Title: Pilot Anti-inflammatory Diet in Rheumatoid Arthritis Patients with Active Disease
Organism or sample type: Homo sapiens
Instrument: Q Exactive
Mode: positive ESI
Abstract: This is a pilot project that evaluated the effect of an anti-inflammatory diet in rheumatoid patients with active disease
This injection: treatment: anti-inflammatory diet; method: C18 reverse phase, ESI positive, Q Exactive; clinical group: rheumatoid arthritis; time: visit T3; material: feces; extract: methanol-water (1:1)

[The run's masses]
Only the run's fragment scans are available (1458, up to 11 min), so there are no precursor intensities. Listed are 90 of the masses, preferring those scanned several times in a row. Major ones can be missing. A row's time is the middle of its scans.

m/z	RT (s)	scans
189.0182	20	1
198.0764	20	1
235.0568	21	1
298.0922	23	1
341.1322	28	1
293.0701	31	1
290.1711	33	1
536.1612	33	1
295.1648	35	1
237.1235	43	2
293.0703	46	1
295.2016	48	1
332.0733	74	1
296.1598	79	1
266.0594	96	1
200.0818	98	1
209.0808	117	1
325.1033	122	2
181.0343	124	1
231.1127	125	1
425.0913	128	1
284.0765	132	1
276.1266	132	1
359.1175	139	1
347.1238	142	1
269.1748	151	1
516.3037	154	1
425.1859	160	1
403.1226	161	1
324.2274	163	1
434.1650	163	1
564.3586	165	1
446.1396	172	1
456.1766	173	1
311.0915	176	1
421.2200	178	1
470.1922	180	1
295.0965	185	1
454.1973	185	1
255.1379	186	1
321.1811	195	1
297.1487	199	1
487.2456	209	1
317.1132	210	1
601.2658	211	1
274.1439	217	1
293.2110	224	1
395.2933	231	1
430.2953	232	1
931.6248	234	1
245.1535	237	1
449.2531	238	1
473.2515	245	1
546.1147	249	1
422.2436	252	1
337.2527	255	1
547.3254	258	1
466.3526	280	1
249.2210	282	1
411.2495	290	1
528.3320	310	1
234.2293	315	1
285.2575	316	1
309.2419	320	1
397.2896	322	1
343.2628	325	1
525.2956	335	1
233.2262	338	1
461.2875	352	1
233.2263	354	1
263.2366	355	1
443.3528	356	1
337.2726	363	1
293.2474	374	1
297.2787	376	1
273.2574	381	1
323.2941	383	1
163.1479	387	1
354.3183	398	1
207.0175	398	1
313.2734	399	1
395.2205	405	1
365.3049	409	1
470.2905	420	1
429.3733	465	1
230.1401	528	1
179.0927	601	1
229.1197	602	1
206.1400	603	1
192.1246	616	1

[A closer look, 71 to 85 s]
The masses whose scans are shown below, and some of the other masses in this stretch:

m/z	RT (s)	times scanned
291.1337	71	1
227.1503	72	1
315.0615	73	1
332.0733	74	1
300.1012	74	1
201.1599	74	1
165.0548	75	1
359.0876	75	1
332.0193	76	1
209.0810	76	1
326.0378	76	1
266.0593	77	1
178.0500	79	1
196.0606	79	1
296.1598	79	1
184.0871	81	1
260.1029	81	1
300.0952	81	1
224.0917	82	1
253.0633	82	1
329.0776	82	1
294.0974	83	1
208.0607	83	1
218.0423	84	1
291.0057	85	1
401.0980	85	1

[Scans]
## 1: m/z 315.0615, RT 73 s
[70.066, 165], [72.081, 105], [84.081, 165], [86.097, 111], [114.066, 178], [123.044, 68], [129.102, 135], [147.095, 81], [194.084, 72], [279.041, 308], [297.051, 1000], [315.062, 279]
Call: Tentative composition C15H11N2O6+. Estimated probability 0.64.
Peak assignments: 123.044: C7H7O2+; 297.051: C15H9N2O5+ loss of H2O; 315.062: precursor

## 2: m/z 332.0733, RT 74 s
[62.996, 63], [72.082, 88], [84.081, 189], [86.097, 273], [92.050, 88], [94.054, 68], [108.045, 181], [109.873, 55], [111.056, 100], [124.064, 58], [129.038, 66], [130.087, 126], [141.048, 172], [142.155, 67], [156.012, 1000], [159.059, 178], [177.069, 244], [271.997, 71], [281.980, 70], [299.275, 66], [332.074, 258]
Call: Small ions: 130.087 C6H12NO2+, 111.056 C5H7N2O+, 108.045 C6H6NO+, 86.097 C5H12N+, 84.081 C5H10N+. Commonly read as 86.097 (leucine or isoleucine immonium), 84.081 (lysine or pipecolate immonium), though other structures fit. Candidate ion formulas, none certain: C12H18N3O4S2+, score 0.25. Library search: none.

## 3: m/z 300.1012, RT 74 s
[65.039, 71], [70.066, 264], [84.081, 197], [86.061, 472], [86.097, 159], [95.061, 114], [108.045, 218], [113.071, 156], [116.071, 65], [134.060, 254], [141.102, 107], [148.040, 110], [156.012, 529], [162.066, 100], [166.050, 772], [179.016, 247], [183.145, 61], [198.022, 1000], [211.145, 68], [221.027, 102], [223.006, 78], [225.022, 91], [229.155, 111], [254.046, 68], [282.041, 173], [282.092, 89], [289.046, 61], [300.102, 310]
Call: Ion C12H18N3O4S+, likely [M+H]+ of C12H17N3O4S; structure open. Estimated probability 0.85.
Possible structures (probability): N-[2-[(4-acetamidophenyl)sulfonylamino]ethyl]acetamide, CC(=O)NCCNS(=O)(=O)c1ccc(NC(C)=O)cc1 as [M+H]+, p=0.07; N-[4-(2-oxopyrrolidin-1-yl)sulfonylphenyl]acetamide, CC(=O)Nc1ccc(S(=O)(=O)N2CCCC2=O)cc1 as [M+NH4]+, p=0.04; other, p=0.89
Peak assignments: 65.039: C5H5+; 70.066: C4H8N+; 84.081: C5H10N+; 86.061: C4H8NO+; 86.097: C5H12N+; 95.061: C5H7N2+; 108.045: C6H6NO+; 113.071: C5H9N2O+; 116.071: C5H10NO2+; 134.060: C8H8NO+; 141.102: C7H13N2O+; 148.040: C8H6NO2+; 156.012: C6H6NO2S+; 162.066: C8H8N3O+; 166.050: C8H8NO3+; 179.016: C9H7O2S+; 198.022: C8H8NO3S+; 221.027: C11H9O3S+; 225.022: C10H9O4S+ loss of C2H9N3; 300.102: precursor

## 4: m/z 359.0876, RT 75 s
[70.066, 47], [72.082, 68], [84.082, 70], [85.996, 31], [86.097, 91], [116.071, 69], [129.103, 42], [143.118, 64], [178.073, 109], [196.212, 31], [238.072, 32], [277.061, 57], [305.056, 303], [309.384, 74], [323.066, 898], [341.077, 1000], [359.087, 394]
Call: Neutral losses: H2O to 341.077, 2 H2O to 323.066, 3 H2O to 305.056. Candidate ion formulas, none certain: C17H15N2O7+, score 0.88. Top candidate: [M+H]+ of C17H14N2O7. Under C17H15N2O7+: fragment formulas: 341.077 C17H13N2O6+, 323.066 C17H11N2O5+, 305.056 C17H9N2O4+, 277.061 C16H9N2O3+, 70.066 C4H8N+. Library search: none.

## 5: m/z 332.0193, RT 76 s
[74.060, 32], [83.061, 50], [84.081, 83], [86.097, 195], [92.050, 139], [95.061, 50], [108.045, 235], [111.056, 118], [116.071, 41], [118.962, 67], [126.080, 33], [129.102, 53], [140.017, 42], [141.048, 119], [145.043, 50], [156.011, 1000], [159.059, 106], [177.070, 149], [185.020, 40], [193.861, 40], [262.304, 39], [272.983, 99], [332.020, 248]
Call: Small ions: 129.102 C6H13N2O+, 111.056 C5H7N2O+, 108.045 C6H6NO+, 92.050 C6H6N+, 86.097 C5H12N+, 84.081 C5H10N+. Commonly read as 86.097 (leucine or isoleucine immonium), though other structures fit. No confident formula. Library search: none.

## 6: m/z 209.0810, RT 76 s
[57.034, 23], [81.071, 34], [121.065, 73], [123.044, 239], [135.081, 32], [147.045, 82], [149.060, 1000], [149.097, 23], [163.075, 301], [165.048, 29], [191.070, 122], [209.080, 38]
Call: Composition C11H13O4+; not identified further. Estimated probability 1.00.
Peak assignments: 121.065: C8H9O+ loss of C3H4O3; 123.044: C7H7O2+ loss of C4H6O2; 147.045: C9H7O2+ loss of C2H6O2; 149.060: C9H9O2+ loss of C2H4O2; 163.075: C10H11O2+ loss of CH2O2; 191.070: C11H11O3+ loss of H2O; 209.080: precursor

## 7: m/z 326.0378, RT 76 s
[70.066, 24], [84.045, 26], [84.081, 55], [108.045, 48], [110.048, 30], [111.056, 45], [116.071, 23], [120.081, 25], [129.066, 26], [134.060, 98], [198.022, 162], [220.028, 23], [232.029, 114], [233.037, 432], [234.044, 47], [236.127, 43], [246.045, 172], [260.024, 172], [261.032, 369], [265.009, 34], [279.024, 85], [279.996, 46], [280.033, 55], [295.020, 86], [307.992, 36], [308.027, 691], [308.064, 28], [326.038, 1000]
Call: [M+H]+ of C11H11N5O3S2, probably Urothion, CSc1c(C(O)CO)sc2nc3nc(N)[nH]c(=O)c3nc12. Estimated probability 0.75. Likely class: Pteridines and derivatives.
Possible structures for C11H11N5O3S2 [M+H]+ (probability): Urothion, CSc1c(C(O)CO)sc2nc3nc(N)[nH]c(=O)c3nc12, p=0.75; other, p=0.25
Peak assignments: 108.045: C6H6NO+; 111.056: C5H7N2O+; 134.060: C8H8NO+; 198.022: C8H8NO3S+; 232.029: C9H6N5OS+ loss of C2H6O2S; 233.037: C9H7N5OS+•; 246.045: C10H8N5OS+ loss of CH4O2S; 260.024: C10H6N5O2S+; 261.032: C10H7N5O2S+•; 279.024: C10H9N5OS2+•; 279.996: C9H6N5O2S2+ loss of C2H6O; 280.033: C10H10N5OS2+ loss of CH2O2; 295.020: C10H9N5O2S2+•; 308.027: C11H10N5O2S2+ loss of H2O; 326.038: precursor

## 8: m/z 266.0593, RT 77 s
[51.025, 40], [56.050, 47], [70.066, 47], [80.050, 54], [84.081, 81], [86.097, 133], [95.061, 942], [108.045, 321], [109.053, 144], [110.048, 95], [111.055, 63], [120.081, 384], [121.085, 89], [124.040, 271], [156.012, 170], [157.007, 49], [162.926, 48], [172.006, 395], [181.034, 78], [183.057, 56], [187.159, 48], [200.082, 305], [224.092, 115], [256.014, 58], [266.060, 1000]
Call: [M+H]+ of C11H11N3O3S; a weak lead is 3-amino-4-hydroxy-N-pyridin-2-ylbenzenesulfonamide, Nc1cc(S(=O)(=O)Nc2ccccn2)ccc1O or something close to it. Estimated probability 0.51.
Peak assignments: 56.050: C3H6N+; 70.066: C4H8N+; 80.050: C5H6N+; 95.061: C5H7N2+; 108.045: C6H6NO+; 109.053: C6H7NO+•; 111.055: C5H7N2O+; 120.081: C8H10N+; 124.040: C6H6NO2+; 156.012: C6H6NO2S+; 157.007: C5H5N2O2S+; 172.006: C6H6NO3S+ loss of C5H6N2; 183.057: C11H7N2O+; 200.082: C11H10N3O+ loss of H2O2S; 266.060: precursor

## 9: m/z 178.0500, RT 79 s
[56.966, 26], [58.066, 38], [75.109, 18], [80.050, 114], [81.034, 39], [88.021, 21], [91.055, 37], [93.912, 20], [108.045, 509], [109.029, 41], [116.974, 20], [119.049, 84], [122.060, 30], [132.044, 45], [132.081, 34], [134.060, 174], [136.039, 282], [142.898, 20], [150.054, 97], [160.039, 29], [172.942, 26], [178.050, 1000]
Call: Composition C9H8NO3+; not identified further. Estimated probability 1.00. Likely class: Benzene and substituted derivatives.
Peak assignments: 80.050: C5H6N+ loss of C4H2O3; 81.034: C5H5O+ loss of C4H3NO2; 91.055: C7H7+ loss of C2HNO3; 108.045: C6H6NO+ loss of C3H2O2; 109.029: C6H5O2+ loss of C3H3NO; 119.049: C8H7O+ loss of CHNO2; 122.060: C7H8NO+ loss of C2O2; 132.044: C8H6NO+ loss of CH2O2; 134.060: C8H8NO+ loss of CO2; 136.039: C7H6NO2+ loss of C2H2O; 150.054: C8H8NO2+ loss of CO; 160.039: C9H6NO2+ loss of H2O; 178.050: precursor

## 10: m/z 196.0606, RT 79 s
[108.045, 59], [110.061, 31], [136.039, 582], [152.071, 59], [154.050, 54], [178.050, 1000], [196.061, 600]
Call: Ion C9H10NO4+, likely [M+H]+ of C9H9NO4; structure open. Estimated probability 0.97.
Peak assignments: 108.045: C6H6NO+ loss of C3H4O3; 136.039: C7H6NO2+ loss of C2H4O2; 152.071: C8H10NO2+ loss of CO2; 154.050: C7H8NO3+ loss of C2H2O; 178.050: C9H8NO3+ loss of H2O; 196.061: precursor

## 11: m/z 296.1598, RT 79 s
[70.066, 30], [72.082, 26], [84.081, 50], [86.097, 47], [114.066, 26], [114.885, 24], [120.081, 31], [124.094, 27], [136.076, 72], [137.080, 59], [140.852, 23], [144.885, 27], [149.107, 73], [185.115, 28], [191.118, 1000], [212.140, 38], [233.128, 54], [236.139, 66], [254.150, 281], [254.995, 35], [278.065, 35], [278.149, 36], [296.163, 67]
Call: Tentative composition C14H22N3O4+. Estimated probability 0.80.
Peak assignments: 84.081: C5H10N+; 86.097: C5H12N+; 136.076: C8H10NO+; 149.107: C9H13N2+; 191.118: C11H15N2O+; 233.128: C13H17N2O2+ loss of CH5NO2; 236.139: C12H18N3O2+ loss of C2H4O2; 254.150: C12H20N3O3+ loss of C2H2O; 296.163: precursor

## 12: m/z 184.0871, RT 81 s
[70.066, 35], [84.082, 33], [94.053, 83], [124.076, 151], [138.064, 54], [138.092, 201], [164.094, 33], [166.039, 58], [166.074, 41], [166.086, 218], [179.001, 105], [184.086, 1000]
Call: No confident formula. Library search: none.

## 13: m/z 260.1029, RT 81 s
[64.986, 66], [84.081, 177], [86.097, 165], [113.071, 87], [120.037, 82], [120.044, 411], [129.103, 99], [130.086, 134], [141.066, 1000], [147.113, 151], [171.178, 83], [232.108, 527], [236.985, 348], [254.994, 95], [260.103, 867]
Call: Formula C13H13N3O3 ([M+H]+), rings plus double bonds: 9. No structure assigned.
Peak assignments: 84.081: C5H10N+; 113.071: C5H9N2O+; 120.044: C7H6NO+; 141.066: C6H9N2O2+; 232.108: C12H14N3O2+ loss of CO; 260.103: precursor

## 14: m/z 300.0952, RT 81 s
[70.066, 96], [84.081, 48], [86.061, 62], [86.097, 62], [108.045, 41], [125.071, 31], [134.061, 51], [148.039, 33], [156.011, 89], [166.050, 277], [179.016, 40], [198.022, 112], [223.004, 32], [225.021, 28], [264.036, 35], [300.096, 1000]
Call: Small ions: 125.071 C6H9N2O+, 86.097 C5H12N+, 86.061 C4H8NO+, 84.081 C5H10N+, 70.066 C4H8N+. Commonly read as 86.097 (leucine or isoleucine immonium), 84.081 (lysine or pipecolate immonium), 70.066 (proline immonium), though other structures fit. No confident formula. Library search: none.

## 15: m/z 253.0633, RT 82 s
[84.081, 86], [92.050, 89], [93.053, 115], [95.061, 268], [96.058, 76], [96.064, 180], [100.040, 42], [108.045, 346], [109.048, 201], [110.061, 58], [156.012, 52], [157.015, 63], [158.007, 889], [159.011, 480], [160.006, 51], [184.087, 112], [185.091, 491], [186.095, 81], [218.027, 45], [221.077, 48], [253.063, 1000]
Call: Small ions: 110.061 C6H8NO+, 108.045 C6H6NO+, 95.061 C5H7N2+, 92.050 C6H6N+, 84.081 C5H10N+. No confident formula. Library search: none.

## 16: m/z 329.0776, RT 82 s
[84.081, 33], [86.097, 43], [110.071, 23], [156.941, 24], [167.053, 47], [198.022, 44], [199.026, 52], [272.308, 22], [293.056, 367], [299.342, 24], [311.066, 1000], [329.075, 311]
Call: Ion C16H13N2O6+, likely [M+H]+ of C16H12N2O6; structure open. Estimated probability 0.91.
Possible structures for C16H12N2O6 [M+H]+ (probability): Actinocin, Cc1c2oc3c(C)ccc(C(=O)O)c3nc-2c(C(=O)O)c(N)c1=O, p=0.21; O=C(O)c1cc(N=CC=Nc2ccc(O)c(C(=O)O)c2)ccc1O, p=0.11; O=C(O)c1cccc(N=CC=Nc2cccc(C(=O)O)c2O)c1O, p=0.07; O=C(O)c1cc(C=NN=Cc2ccc(O)c(C(=O)O)c2)ccc1O, p=0.06; other, p=0.55
Peak assignments: 293.056: C16H9N2O4+ loss of 2 H2O; 311.066: C16H11N2O5+ loss of H2O; 329.075: precursor

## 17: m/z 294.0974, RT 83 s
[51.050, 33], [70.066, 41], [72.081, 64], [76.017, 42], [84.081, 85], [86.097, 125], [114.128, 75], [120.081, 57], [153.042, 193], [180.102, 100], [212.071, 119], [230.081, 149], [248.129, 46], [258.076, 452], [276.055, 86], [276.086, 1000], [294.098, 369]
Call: Tentative composition C14H16NO6+. Estimated probability 0.81. Likely class: Carboxylic acids and derivatives.
Peak assignments: 70.066: C4H8N+; 72.081: C4H10N+; 84.081: C5H10N+; 120.081: C8H10N+; 153.042: C7H7NO3+•; 180.102: C10H14NO2+; 212.071: C13H10NO2+; 230.081: C13H12NO3+ loss of CH2O2 + H2O; 258.076: C14H12NO4+ loss of 2 H2O; 276.086: C14H14NO5+ loss of H2O; 294.098: precursor

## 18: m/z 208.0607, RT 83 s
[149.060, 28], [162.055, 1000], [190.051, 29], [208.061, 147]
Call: Ion C10H10NO4+, likely [M+H]+ of C10H9NO4; structure open. Estimated probability 0.95.
Possible structures for C10H9NO4 [M+H]+ (probability): 2-(6-hydroxy-2-oxo-1,3-dihydroindol-3-yl)acetic acid, O=C(O)CC1C(=O)Nc2cc(O)ccc21, p=0.08; 2-(7-hydroxy-2-oxo-1,3-dihydroindol-3-yl)acetic acid, O=C(O)CC1C(=O)Nc2c(O)cccc21, p=0.07; 2-(5-hydroxy-2-oxo-1,3-dihydroindol-3-yl)acetic acid, O=C(O)CC1C(=O)Nc2ccc(O)cc21 (in silico), p=0.05; other, p=0.80
Peak assignments: 162.055: C9H8NO2+ loss of CH2O2; 208.061: precursor

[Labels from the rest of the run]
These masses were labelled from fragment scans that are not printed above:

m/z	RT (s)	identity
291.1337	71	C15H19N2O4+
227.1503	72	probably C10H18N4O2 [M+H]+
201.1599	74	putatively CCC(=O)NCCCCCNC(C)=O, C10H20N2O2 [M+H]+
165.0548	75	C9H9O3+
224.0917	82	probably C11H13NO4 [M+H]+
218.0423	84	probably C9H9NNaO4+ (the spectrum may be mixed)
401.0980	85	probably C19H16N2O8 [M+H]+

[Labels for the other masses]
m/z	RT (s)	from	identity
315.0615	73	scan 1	tentatively C15H11N2O6+
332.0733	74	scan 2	unknown
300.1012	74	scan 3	probably C12H17N3O4S [M+H]+
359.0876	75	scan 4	unknown
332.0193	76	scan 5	unknown
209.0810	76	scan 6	C11H13O4+
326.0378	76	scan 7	likely Urothion, C11H11N5O3S2 [M+H]+
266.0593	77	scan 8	tentatively 3-amino-4-hydroxy-N-pyridin-2-ylbenzenesulfonamide or an isomer, C11H11N3O3S [M+H]+
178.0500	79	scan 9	C9H8NO3+
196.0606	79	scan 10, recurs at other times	probably C9H9NO4 [M+H]+ (perhaps background, or a peak's tail)
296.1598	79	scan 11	tentatively C14H22N3O4+
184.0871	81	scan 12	unknown
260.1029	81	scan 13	probably C13H13N3O3 [M+H]+
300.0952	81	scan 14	unknown
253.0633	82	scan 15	unknown
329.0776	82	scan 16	probably C16H12N2O6 [M+H]+
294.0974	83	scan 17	tentatively C14H16NO6+
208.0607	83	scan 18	probably C10H9NO4 [M+H]+
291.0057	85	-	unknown